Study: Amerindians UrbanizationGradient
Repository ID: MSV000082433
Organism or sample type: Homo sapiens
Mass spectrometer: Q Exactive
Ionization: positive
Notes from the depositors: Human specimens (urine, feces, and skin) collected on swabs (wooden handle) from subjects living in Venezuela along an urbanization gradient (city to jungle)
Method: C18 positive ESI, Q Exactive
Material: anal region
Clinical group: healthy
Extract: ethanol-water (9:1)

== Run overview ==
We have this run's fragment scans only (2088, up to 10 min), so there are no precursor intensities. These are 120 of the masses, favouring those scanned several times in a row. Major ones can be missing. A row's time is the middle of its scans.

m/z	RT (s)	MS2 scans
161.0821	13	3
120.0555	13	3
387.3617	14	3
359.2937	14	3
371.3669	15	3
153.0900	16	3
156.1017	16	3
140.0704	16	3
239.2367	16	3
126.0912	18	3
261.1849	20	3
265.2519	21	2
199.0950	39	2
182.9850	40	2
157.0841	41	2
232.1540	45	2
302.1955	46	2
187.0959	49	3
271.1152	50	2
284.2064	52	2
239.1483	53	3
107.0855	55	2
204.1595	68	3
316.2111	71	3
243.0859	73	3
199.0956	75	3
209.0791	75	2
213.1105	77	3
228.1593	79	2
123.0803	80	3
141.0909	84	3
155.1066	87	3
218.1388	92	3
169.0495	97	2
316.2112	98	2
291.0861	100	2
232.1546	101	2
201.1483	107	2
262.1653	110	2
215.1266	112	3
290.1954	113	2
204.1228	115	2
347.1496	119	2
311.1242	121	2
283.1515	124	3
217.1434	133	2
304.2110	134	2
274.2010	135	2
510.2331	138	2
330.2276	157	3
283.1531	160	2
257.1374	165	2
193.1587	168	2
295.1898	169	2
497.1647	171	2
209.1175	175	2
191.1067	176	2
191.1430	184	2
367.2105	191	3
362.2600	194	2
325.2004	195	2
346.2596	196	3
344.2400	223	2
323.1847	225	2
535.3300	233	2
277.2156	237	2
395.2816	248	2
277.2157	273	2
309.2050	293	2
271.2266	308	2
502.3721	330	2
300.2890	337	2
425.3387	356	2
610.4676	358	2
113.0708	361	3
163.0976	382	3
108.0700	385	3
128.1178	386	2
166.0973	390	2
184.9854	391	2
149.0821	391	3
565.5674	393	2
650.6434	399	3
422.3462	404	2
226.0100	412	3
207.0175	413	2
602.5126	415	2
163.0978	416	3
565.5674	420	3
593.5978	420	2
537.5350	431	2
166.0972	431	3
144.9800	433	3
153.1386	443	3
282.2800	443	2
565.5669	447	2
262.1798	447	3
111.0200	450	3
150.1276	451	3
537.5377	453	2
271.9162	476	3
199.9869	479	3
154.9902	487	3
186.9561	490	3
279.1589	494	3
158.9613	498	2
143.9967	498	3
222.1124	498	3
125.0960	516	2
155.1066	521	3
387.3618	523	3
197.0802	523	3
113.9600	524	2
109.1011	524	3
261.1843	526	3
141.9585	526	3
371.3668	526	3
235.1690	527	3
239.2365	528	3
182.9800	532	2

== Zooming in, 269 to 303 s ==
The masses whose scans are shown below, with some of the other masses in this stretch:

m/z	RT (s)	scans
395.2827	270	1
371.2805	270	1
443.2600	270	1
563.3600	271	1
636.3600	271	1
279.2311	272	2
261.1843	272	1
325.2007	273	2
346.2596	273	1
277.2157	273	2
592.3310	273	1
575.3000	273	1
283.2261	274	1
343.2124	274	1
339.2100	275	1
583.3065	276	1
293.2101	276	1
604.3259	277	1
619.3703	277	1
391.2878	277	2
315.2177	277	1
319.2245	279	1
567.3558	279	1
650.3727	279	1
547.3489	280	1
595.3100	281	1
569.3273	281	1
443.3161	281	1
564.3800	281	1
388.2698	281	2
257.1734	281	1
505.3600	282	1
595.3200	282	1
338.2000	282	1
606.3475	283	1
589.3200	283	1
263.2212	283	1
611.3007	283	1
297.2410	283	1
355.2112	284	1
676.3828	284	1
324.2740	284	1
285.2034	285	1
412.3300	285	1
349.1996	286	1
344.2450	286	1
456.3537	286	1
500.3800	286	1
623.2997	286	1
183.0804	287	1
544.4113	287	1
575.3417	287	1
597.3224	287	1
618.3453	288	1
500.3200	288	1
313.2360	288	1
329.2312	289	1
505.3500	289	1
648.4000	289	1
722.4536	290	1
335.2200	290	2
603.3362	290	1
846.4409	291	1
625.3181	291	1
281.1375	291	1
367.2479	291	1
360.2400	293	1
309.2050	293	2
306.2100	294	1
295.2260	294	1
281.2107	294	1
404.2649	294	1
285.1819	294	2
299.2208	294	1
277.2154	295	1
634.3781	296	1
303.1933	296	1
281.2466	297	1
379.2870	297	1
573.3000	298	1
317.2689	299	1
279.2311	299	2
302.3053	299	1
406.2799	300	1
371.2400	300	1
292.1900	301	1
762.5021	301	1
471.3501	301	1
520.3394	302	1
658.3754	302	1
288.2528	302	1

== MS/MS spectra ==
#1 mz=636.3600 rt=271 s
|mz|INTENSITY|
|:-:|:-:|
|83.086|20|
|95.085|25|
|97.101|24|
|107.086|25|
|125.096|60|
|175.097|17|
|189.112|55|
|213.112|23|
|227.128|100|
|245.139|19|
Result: C30H54NO13+; most likely C30H50O13 as [M+NH4]+. No structure assigned.
Assigned peaks:
83.086 = C6H11+
95.085 = C7H11+
97.101 = C7H13+
107.086 = C8H11+
175.097 = C8H15O4+
189.112 = C9H17O4+
213.112 = C11H17O4+
227.128 = C12H19O4+
245.139 = C12H21O5+

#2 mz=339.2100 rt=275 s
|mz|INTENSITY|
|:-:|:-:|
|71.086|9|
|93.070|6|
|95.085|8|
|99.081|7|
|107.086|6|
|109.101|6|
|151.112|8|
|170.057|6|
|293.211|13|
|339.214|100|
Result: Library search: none. No confident formula. Fragments with one fitting formula: 109.101 C8H13+, 107.086 C8H11+, 95.085 C7H11+, 93.070 C7H9+, 71.086 C5H11+.

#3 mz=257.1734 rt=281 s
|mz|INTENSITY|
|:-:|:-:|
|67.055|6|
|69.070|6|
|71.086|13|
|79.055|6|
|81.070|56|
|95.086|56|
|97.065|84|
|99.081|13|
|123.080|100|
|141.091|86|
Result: C14H25O4+; most likely C14H24O4 as [M+H]+. No structure assigned.
Assigned peaks:
67.055 = C5H7+
69.070 = C5H9+
71.086 = C5H11+
79.055 = C6H7+
81.070 = C6H9+
95.086 = C7H11+
97.065 = C6H9O+
99.081 = C6H11O+
141.091 = C8H13O2+

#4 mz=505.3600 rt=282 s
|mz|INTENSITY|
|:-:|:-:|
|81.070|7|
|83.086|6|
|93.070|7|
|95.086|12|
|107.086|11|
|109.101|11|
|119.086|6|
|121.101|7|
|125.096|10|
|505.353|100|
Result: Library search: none. No confident formula. Fragments with one fitting formula: 119.086 C9H11+, 109.101 C8H13+, 107.086 C8H11+, 95.086 C7H11+, 93.070 C7H9+, 83.086 C6H11+, 81.070 C6H9+.

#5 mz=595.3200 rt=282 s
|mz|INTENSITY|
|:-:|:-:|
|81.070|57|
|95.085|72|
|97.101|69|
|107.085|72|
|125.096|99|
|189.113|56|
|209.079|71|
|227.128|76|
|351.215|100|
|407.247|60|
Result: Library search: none. No confident formula. Fragments with one fitting formula: 107.085 C8H11+, 97.101 C7H13+, 95.085 C7H11+, 81.070 C6H9+.

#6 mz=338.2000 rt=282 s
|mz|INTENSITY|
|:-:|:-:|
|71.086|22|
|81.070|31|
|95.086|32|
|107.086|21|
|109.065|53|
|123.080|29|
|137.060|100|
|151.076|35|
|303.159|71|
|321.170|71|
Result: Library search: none. No confident formula. Fragments with one fitting formula: 107.086 C8H11+, 95.086 C7H11+, 81.070 C6H9+, 71.086 C5H11+.

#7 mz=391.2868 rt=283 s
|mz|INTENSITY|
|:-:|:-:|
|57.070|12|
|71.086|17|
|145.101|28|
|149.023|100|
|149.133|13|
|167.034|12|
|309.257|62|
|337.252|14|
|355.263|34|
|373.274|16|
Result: Best ion formula, uncertain: C24H39O4+. This scan alone may not settle the call.
Assigned peaks:
57.070 = C4H9+
71.086 = C5H11+
145.101 = C11H13+
149.023 = C8H5O3+
149.133 = C11H17+
167.034 = C8H7O4+
309.257 = C23H33+
337.252 = C24H33O+
355.263 = C24H35O2+
373.274 = C24H37O3+
Candidates for C24H38O4 [M+H]+, with the chance of each:
12-Ketolithocholic acid, CC(CCC(=O)O)C1CCC2C3CCC4CC(O)CCC4(C)C3CC(=O)C12C (0.17)
3beta,7alpha-Dihydroxychol-4-en-24-oic Acid, CC(CCC(=O)O)C1CCC2C3C(O)CC4=CC(O)CCC4(C)C3CCC12C (0.04)
3beta-Hydroxy-11-oxo-5beta-cholan-24-oic Acid, CC(CCC(=O)O)C1CCC2C3CCC4CC(O)CCC4(C)C3C(=O)CC12C (0.03)
not listed (0.76)

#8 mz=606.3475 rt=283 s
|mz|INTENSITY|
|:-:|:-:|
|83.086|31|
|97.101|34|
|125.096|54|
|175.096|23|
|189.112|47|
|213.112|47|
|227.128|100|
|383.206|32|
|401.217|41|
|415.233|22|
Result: Best ion formula, uncertain: C29H52NO12+.
Assigned peaks:
83.086 = C6H11+
97.101 = C7H13+
175.096 = C8H15O4+
189.112 = C9H17O4+
213.112 = C11H17O4+
227.128 = C12H19O4+
383.206 = C20H31O7+
401.217 = C20H33O8+
415.233 = C21H35O8+

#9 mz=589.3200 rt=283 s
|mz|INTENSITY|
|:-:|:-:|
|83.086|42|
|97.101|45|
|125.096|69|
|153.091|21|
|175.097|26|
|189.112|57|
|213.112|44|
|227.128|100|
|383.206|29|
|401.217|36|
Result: Best ion formula, uncertain: C29H49O12+.
Assigned peaks:
83.086 = C6H11+
97.101 = C7H13+
153.091 = C9H13O2+
175.097 = C8H15O4+
189.112 = C9H17O4+
213.112 = C11H17O4+
227.128 = C12H19O4+
383.206 = C20H31O7+
401.217 = C20H33O8+

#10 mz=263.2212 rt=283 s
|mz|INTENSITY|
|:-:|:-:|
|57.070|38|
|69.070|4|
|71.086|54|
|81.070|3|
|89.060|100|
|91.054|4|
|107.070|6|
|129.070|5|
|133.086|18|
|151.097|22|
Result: Likely 2-[2-(2-octoxyethoxy)ethoxy]ethanol, CCCCCCCCOCCOCCOCCO (C14H30O4, [M+H]+). Class: Organooxygen compounds.
Assigned peaks:
57.070 = C4H9+ (*CCCC)
71.086 = C5H11+ (*CCCCC)
91.054 = C7H7+
107.070 = C4H11O3+ (*OCCOCCO)
151.097 = C6H15O4+ (*OCCOCCOCCO)
Candidates for C14H30O4 [M+H]+, with the chance of each:
2-[2-(2-octoxyethoxy)ethoxy]ethanol, CCCCCCCCOCCOCCOCCO (0.71)
2-[2-[2-(2-ethylhexoxy)ethoxy]ethoxy]ethanol, CCCCC(CC)COCCOCCOCCO (0.04)
not listed (0.25)

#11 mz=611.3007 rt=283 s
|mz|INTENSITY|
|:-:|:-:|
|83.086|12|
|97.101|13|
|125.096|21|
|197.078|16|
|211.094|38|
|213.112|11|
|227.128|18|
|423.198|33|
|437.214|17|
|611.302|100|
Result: Best ion formula, uncertain: C29H48NaO12+.
Assigned peaks:
83.086 = C6H11+
97.101 = C7H13+
197.078 = C8H14NaO4+
211.094 = C9H16NaO4+
213.112 = C11H17O4+
227.128 = C12H19O4+
423.198 = C20H32NaO8+
437.214 = C21H34NaO8+
611.302 = C29H48NaO12+ (precursor)

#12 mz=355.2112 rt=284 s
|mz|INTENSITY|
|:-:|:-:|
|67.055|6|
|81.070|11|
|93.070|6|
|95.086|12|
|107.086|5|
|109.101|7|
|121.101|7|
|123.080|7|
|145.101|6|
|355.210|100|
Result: Best ion formula, uncertain: C17H32NaO6+. This ion alone may not settle the call.
Assigned peaks:
67.055 = C5H7+
81.070 = C6H9+
93.070 = C7H9+
95.086 = C7H11+
107.086 = C8H11+
109.101 = C8H13+
145.101 = C11H13+
355.210 = C17H32NaO6+ (precursor)

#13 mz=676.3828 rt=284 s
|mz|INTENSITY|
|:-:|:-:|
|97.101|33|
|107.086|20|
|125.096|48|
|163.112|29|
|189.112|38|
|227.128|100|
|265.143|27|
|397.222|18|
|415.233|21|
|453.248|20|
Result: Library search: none. No confident formula. Fragments with one fitting formula: 107.086 C8H11+, 97.101 C7H13+.

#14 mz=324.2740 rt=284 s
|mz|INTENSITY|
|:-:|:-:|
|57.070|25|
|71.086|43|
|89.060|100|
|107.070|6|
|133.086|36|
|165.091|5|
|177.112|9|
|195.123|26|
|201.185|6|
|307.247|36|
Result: Tentatively CCCCCCCCOCCOCCOCCOCCO (C16H34O5, [M+NH4]+). Class: Organooxygen compounds.
Assigned peaks:
57.070 = C4H9+
71.086 = C5H11+
89.060 = C4H9O2+
107.070 = C4H11O3+
177.112 = C8H17O4+
195.123 = C8H19O5+
307.247 = C16H35O5+
Candidates for C16H34O5 [M+NH4]+, with the chance of each:
CCCCCCCCOCCOCCOCCOCCO (0.64)
not listed (0.36)

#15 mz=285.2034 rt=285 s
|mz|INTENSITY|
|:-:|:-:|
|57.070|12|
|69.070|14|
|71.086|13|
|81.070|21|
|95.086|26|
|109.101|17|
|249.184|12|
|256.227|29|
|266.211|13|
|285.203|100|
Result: Appears at about the same time as scan 10, and the two masses fit one molecule, C14H30O4, as [M+H]+ there and [M+Na]+ here. That would make the ion C14H30NaO4+.
Assigned peaks:
57.070 = C4H9+
69.070 = C5H9+
71.086 = C5H11+
81.070 = C6H9+
95.086 = C7H11+
109.101 = C8H13+
285.203 = C14H30NaO4+ (precursor)

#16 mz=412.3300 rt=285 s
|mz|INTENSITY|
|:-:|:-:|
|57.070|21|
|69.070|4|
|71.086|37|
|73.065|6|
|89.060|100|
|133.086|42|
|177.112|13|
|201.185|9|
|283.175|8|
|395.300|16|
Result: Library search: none. No confident formula. Fragments with one fitting formula: 89.060 C4H9O2+, 71.086 C5H11+, 57.070 C4H9+.

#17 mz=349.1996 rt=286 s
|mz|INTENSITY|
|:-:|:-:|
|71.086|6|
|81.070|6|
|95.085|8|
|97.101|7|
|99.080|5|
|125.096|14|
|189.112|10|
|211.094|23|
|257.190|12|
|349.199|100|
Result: C20H29O5+; most likely C20H28O5 as [M+H]+. No structure assigned. This scan alone may not settle the call.
Assigned peaks:
71.086 = C5H11+
81.070 = C6H9+
95.085 = C7H11+
97.101 = C7H13+
99.080 = C6H11O+
189.112 = C9H17O4+
257.190 = C18H25O+
349.199 = C20H29O5+ (precursor)

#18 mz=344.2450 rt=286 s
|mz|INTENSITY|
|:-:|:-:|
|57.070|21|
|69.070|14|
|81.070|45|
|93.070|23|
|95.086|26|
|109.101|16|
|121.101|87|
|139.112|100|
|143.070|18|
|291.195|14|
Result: C18H34NO5+; most likely C18H30O5 as [M+NH4]+. No structure assigned.
Assigned peaks:
57.070 = C4H9+
69.070 = C5H9+
81.070 = C6H9+
93.070 = C7H9+
95.086 = C7H11+
109.101 = C8H13+
139.112 = C9H15O+
143.070 = C7H11O3+
291.195 = C18H27O3+

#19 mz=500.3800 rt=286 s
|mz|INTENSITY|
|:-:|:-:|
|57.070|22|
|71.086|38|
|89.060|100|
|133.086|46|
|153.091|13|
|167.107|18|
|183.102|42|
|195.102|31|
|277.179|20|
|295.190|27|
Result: C24H54NO9+; most likely C24H50O9 as [M+NH4]+. No structure assigned.
Assigned peaks:
57.070 = C4H9+
71.086 = C5H11+
89.060 = C4H9O2+
153.091 = C9H13O2+
167.107 = C10H15O2+
183.102 = C10H15O3+
195.102 = C11H15O3+
Candidates for C24H50O9 [M+NH4]+, with the chance of each:
CCCCCCCCOCCOCCOCCOCCOCCOCCOCCOCCO (0.36)
not listed (0.64)

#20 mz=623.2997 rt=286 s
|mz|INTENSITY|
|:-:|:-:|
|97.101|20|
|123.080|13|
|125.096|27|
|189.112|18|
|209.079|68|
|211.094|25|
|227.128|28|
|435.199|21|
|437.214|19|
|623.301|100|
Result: Best ion formula, uncertain: C30H48NaO12+.
Assigned peaks:
97.101 = C7H13+
189.112 = C9H17O4+
209.079 = C9H14NaO4+
211.094 = C9H16NaO4+
227.128 = C12H19O4+
437.214 = C21H34NaO8+
623.301 = C30H48NaO12+ (precursor)

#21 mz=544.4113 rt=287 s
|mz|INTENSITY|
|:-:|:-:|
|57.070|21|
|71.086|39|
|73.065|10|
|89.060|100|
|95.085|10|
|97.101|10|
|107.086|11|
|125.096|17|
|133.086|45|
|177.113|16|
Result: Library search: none. No confident formula. Fragments with one fitting formula: 107.086 C8H11+, 97.101 C7H13+, 95.085 C7H11+, 89.060 C4H9O2+, 71.086 C5H11+, 57.070 C4H9+.

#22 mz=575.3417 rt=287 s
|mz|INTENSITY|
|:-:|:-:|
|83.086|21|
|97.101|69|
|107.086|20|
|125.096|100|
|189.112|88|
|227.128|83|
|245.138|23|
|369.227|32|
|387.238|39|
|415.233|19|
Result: Best ion formula, uncertain: C29H51O11+.
Assigned peaks:
83.086 = C6H11+
97.101 = C7H13+
107.086 = C8H11+
189.112 = C9H17O4+
227.128 = C12H19O4+
245.138 = C12H21O5+
369.227 = C20H33O6+
387.238 = C20H35O7+
415.233 = C21H35O8+

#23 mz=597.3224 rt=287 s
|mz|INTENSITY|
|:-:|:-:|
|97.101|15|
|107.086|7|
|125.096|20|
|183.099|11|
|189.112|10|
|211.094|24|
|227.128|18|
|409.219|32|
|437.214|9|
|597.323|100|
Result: Best ion formula, uncertain: C29H50NaO11+.
Assigned peaks:
97.101 = C7H13+
107.086 = C8H11+
183.099 = C8H16NaO3+
189.112 = C9H17O4+
211.094 = C9H16NaO4+
227.128 = C12H19O4+
409.219 = C20H34NaO7+
437.214 = C21H34NaO8+
597.323 = C29H50NaO11+ (precursor)

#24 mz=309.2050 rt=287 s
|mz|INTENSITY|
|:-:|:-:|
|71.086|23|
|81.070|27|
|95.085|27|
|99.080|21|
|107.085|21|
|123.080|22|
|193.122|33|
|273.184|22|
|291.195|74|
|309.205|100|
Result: Tentatively the lipid FA 18:4;O2 (C18H28O4, [M+H]+).
Assigned peaks:
71.086 = C5H11+
81.070 = C6H9+
95.085 = C7H11+
99.080 = C6H11O+
107.085 = C8H11+
193.122 = C12H17O2+
273.184 = C18H25O2+
291.195 = C18H27O3+
309.205 = C18H29O4+ (precursor)

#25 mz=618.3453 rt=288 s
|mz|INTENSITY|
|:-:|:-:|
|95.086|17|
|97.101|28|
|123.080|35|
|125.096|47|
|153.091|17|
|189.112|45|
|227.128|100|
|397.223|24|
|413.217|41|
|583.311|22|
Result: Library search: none. Ranked ion formulas (unconfirmed): C30H52NO12+, score 0.10. Neutral losses: H2O + NH3 to 583.311. Fragments with one fitting formula: 97.101 C7H13+, 95.086 C7H11+.

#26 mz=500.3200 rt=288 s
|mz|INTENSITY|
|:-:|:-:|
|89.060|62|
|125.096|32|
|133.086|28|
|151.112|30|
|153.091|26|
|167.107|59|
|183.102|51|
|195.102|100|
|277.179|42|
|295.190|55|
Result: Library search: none. Ranked ion formulas (unconfirmed): C26H46NO8+, score 0.40. Fragments with one fitting formula: 89.060 C4H9O2+.

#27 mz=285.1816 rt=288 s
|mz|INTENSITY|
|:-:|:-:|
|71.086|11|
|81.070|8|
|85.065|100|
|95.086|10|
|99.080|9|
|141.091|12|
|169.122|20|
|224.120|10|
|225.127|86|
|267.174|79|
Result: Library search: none. No confident formula. Fragments with one fitting formula: 95.086 C7H11+, 81.070 C6H9+, 71.086 C5H11+.

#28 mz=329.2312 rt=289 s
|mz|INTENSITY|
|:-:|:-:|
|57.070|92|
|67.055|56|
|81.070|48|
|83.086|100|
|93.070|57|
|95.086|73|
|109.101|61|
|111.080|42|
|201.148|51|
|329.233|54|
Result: Elutes with scan 14, and together they fit one molecule, C16H34O5, as [M+NH4]+ there and [M+Na]+ here. From this scan alone: Best ion formula, uncertain: C18H33O5+.
Assigned peaks:
57.070 = C4H9+
67.055 = C5H7+
81.070 = C6H9+
83.086 = C6H11+
93.070 = C7H9+
95.086 = C7H11+
109.101 = C8H13+
111.080 = C7H11O+
201.148 = C11H21O3+
329.233 = C18H33O5+ (precursor)

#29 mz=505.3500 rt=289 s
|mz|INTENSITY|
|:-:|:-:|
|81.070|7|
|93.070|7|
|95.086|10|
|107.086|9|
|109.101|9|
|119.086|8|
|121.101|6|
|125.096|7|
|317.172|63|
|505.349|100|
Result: Best ion formula, uncertain: C30H49O6+. This scan alone may not settle the call.

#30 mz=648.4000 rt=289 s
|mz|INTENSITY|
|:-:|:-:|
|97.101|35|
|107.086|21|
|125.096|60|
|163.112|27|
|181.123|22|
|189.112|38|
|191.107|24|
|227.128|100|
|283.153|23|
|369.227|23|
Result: C32H58NO12+; most likely C32H54O12 as [M+NH4]+. No structure assigned.
Assigned peaks:
97.101 = C7H13+
107.086 = C8H11+
163.112 = C11H15O+
181.123 = C11H17O2+
189.112 = C9H17O4+
191.107 = C12H15O2+
227.128 = C12H19O4+
283.153 = C15H23O5+
369.227 = C20H33O6+

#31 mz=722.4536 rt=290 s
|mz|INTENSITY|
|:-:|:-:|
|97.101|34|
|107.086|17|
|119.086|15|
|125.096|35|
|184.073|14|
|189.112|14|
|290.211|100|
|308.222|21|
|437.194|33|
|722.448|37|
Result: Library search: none. No confident formula. Fragments with one fitting formula: 119.086 C9H11+, 107.086 C8H11+, 97.101 C7H13+.

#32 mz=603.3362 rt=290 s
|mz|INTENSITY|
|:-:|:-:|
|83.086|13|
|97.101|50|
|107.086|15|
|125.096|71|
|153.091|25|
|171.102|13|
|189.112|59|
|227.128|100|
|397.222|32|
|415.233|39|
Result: Best ion formula, uncertain: C30H51O12+.
Assigned peaks:
83.086 = C6H11+
97.101 = C7H13+
107.086 = C8H11+
153.091 = C9H13O2+
171.102 = C9H15O3+
189.112 = C9H17O4+
227.128 = C12H19O4+
397.222 = C21H33O7+
415.233 = C21H35O8+

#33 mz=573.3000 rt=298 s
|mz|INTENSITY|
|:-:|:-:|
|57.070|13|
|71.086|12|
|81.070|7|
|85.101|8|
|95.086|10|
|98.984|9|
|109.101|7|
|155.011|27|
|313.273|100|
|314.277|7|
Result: Likely the lipid LPI 16:0 (C25H49O12P, [M+H]+).
Assigned peaks:
57.070 = C4H9+
71.086 = C5H11+
81.070 = C6H9+
85.101 = C6H13+
95.086 = C7H11+
98.984 = H4O4P+
109.101 = C8H13+
155.011 = C3H8O5P+
313.273 = C19H37O3+

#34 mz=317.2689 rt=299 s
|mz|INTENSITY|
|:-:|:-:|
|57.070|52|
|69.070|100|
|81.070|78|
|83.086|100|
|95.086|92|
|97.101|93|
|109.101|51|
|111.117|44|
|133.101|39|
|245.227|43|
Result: [M+H]+ of C18H36O4; probably 9,10-Dihydroxystearic acid, CCCCCCCCC(O)C(O)CCCCCCCC(=O)O or a near isomer. Class: Fatty Acyls.
Assigned peaks:
57.070 = C4H9+
69.070 = C5H9+
81.070 = C6H9+
83.086 = C6H11+
95.086 = C7H11+
97.101 = C7H13+
109.101 = C8H13+
111.117 = C8H15+
245.227 = C18H29+

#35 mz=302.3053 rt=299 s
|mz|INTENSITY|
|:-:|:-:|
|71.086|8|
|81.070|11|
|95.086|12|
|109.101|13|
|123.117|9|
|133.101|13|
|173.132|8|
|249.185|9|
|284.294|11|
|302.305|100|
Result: Best ion formula, uncertain: C18H40NO2+.
Assigned peaks:
71.086 = C5H11+
81.070 = C6H9+
95.086 = C7H11+
109.101 = C8H13+
123.117 = C9H15+
284.294 = C18H38NO+
302.305 = C18H40NO2+ (precursor)

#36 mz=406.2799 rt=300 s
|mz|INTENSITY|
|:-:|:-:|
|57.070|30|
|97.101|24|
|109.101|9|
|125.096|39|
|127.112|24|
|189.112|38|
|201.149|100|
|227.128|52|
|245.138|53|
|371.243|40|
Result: Best ion formula, uncertain: C20H40NO7+.
Assigned peaks:
57.070 = C4H9+
97.101 = C7H13+
109.101 = C8H13+
127.112 = C8H15O+
189.112 = C9H17O4+
201.149 = C11H21O3+
245.138 = C12H21O5+
371.243 = C20H35O6+

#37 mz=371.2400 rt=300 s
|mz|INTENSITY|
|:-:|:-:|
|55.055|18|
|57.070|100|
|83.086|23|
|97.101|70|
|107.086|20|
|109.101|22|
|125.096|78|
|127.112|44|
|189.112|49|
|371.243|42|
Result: Best ion formula, uncertain: C20H35O6+.
Assigned peaks:
55.055 = C4H7+
57.070 = C4H9+
83.086 = C6H11+
97.101 = C7H13+
107.086 = C8H11+
109.101 = C8H13+
127.112 = C8H15O+
189.112 = C9H17O4+
371.243 = C20H35O6+ (precursor)

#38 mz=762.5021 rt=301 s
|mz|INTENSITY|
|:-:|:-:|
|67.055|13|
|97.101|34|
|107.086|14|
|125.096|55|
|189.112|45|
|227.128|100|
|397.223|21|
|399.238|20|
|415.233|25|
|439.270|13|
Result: C39H72NO13+; most likely C39H68O13 as [M+NH4]+. No structure assigned.
Assigned peaks:
67.055 = C5H7+
97.101 = C7H13+
107.086 = C8H11+
189.112 = C9H17O4+
227.128 = C12H19O4+
397.223 = C21H33O7+
399.238 = C21H35O7+
415.233 = C21H35O8+
439.270 = C24H39O7+

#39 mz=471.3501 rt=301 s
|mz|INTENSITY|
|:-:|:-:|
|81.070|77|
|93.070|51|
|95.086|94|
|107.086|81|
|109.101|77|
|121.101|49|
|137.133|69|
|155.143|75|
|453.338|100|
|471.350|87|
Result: C30H47O4+; most likely C30H46O4 as [M+H]+. No structure assigned.
Assigned peaks:
81.070 = C6H9+
93.070 = C7H9+
95.086 = C7H11+
107.086 = C8H11+
109.101 = C8H13+
137.133 = C10H17+
155.143 = C10H19O+
453.338 = C30H45O3+
471.350 = C30H47O4+ (precursor)

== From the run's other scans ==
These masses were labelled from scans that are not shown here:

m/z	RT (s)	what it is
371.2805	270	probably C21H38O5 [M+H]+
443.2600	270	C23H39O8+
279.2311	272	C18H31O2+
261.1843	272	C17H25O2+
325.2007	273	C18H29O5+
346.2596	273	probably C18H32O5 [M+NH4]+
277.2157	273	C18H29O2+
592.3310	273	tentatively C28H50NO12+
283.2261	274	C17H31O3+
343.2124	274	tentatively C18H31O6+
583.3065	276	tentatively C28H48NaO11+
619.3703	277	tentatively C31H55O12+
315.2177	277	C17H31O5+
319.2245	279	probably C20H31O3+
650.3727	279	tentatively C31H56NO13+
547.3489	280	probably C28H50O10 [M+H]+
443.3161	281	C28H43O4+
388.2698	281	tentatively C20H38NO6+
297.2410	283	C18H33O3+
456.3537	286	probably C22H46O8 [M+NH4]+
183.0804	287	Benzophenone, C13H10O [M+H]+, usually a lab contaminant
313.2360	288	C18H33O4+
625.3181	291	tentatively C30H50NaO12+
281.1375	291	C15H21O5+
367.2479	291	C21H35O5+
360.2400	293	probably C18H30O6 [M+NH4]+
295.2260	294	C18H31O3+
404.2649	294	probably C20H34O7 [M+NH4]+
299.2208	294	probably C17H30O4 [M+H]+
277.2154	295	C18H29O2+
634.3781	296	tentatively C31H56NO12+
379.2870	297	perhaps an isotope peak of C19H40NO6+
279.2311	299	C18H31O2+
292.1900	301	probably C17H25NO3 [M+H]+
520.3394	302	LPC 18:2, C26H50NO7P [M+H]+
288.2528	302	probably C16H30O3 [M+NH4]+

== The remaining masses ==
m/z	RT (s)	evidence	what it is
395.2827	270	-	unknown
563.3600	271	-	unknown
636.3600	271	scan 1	probably C30H50O13 [M+NH4]+
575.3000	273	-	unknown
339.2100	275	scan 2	unknown
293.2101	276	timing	probably [M+H-2H2O]+ of the molecule that gives 346.2596 (C18H32O5)
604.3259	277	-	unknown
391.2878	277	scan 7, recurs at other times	tentatively C24H39O4+ (perhaps background, or a peak's tail)
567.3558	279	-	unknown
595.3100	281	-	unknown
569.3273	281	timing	probably [M+Na]+ of the molecule that gives 547.3489 (C28H50O10)
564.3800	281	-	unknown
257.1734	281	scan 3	probably C14H24O4 [M+H]+
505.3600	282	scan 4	unknown
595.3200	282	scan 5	unknown
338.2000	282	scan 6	unknown
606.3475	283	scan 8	tentatively C29H52NO12+
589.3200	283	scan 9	tentatively C29H49O12+
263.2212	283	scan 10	likely 2-[2-(2-octoxyethoxy)ethoxy]ethanol, C14H30O4 [M+H]+, usually a lab contaminant
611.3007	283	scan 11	tentatively C29H48NaO12+
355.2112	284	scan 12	tentatively C17H32NaO6+
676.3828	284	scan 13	unknown
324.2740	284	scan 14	tentatively CCCCCCCCOCCOCCOCCOCCO, C16H34O5 [M+NH4]+, usually a lab contaminant
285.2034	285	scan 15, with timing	probably [M+Na]+ of the molecule that gives 263.2212 (likely 2-[2-(2-octoxyethoxy)ethoxy]ethanol), usually a lab contaminant
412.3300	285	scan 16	unknown
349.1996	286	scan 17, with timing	probably C20H28O5 [M+H]+, though it may just be [M+Na]+ of the molecule that gives 344.2450 (C18H30O5)
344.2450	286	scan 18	probably C18H30O5 [M+NH4]+
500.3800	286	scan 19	probably C24H50O9 [M+NH4]+
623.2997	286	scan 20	tentatively C30H48NaO12+
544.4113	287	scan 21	unknown
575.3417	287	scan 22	tentatively C29H51O11+
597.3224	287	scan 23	tentatively C29H50NaO11+
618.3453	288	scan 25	unknown
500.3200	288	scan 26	unknown
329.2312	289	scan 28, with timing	tentatively C18H33O5+, though it may just be [M+Na]+ of the molecule that gives 324.2740 (tentatively CCCCCCCCOCCOCCOCCOCCO), usually a lab contaminant
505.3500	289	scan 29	tentatively C30H49O6+
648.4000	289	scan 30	probably C32H54O12 [M+NH4]+
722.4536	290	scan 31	unknown
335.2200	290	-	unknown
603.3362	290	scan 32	tentatively C30H51O12+
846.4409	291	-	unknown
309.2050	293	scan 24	tentatively FA 18:4;O2, C18H28O4 [M+H]+
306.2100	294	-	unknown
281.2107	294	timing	probably [M+H-H2O]+ of the molecule that gives 299.2208 (C17H30O4)
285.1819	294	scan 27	unknown
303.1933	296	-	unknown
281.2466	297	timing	probably [M+H-2H2O]+ of the molecule that gives 317.2689 (likely 9,10-Dihydroxystearic acid or an isomer)
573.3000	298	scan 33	likely LPI 16:0, C25H49O12P [M+H]+
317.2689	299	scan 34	likely 9,10-Dihydroxystearic acid or an isomer, C18H36O4 [M+H]+
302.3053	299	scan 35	tentatively C18H40NO2+
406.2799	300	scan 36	tentatively C20H40NO7+
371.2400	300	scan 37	tentatively C20H35O6+
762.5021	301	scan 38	probably C39H68O13 [M+NH4]+
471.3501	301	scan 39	probably C30H46O4 [M+H]+
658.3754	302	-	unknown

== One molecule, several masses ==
- At 273 s, 2 masses probably come from one molecule, C18H32O5: 346.2596 [M+NH4]+ and 293.2101 [M+H-2H2O]+.
- At 280 s, 2 masses probably come from one molecule, C28H50O10: 547.3489 [M+H]+ and 569.3273 [M+Na]+.
- At 283 s, 2 masses probably come from one molecule, likely 2-[2-(2-octoxyethoxy)ethoxy]ethanol (C14H30O4), usually a lab contaminant: 263.2212 [M+H]+ and 285.2034 [M+Na]+.
- At 294 s, 2 masses probably come from one molecule, C17H30O4: 299.2208 [M+H]+ and 281.2107 [M+H-H2O]+.
- At 299 s, 2 masses probably come from one molecule, likely 9,10-Dihydroxystearic acid or an isomer (C18H36O4): 317.2689 [M+H]+ and 281.2466 [M+H-2H2O]+.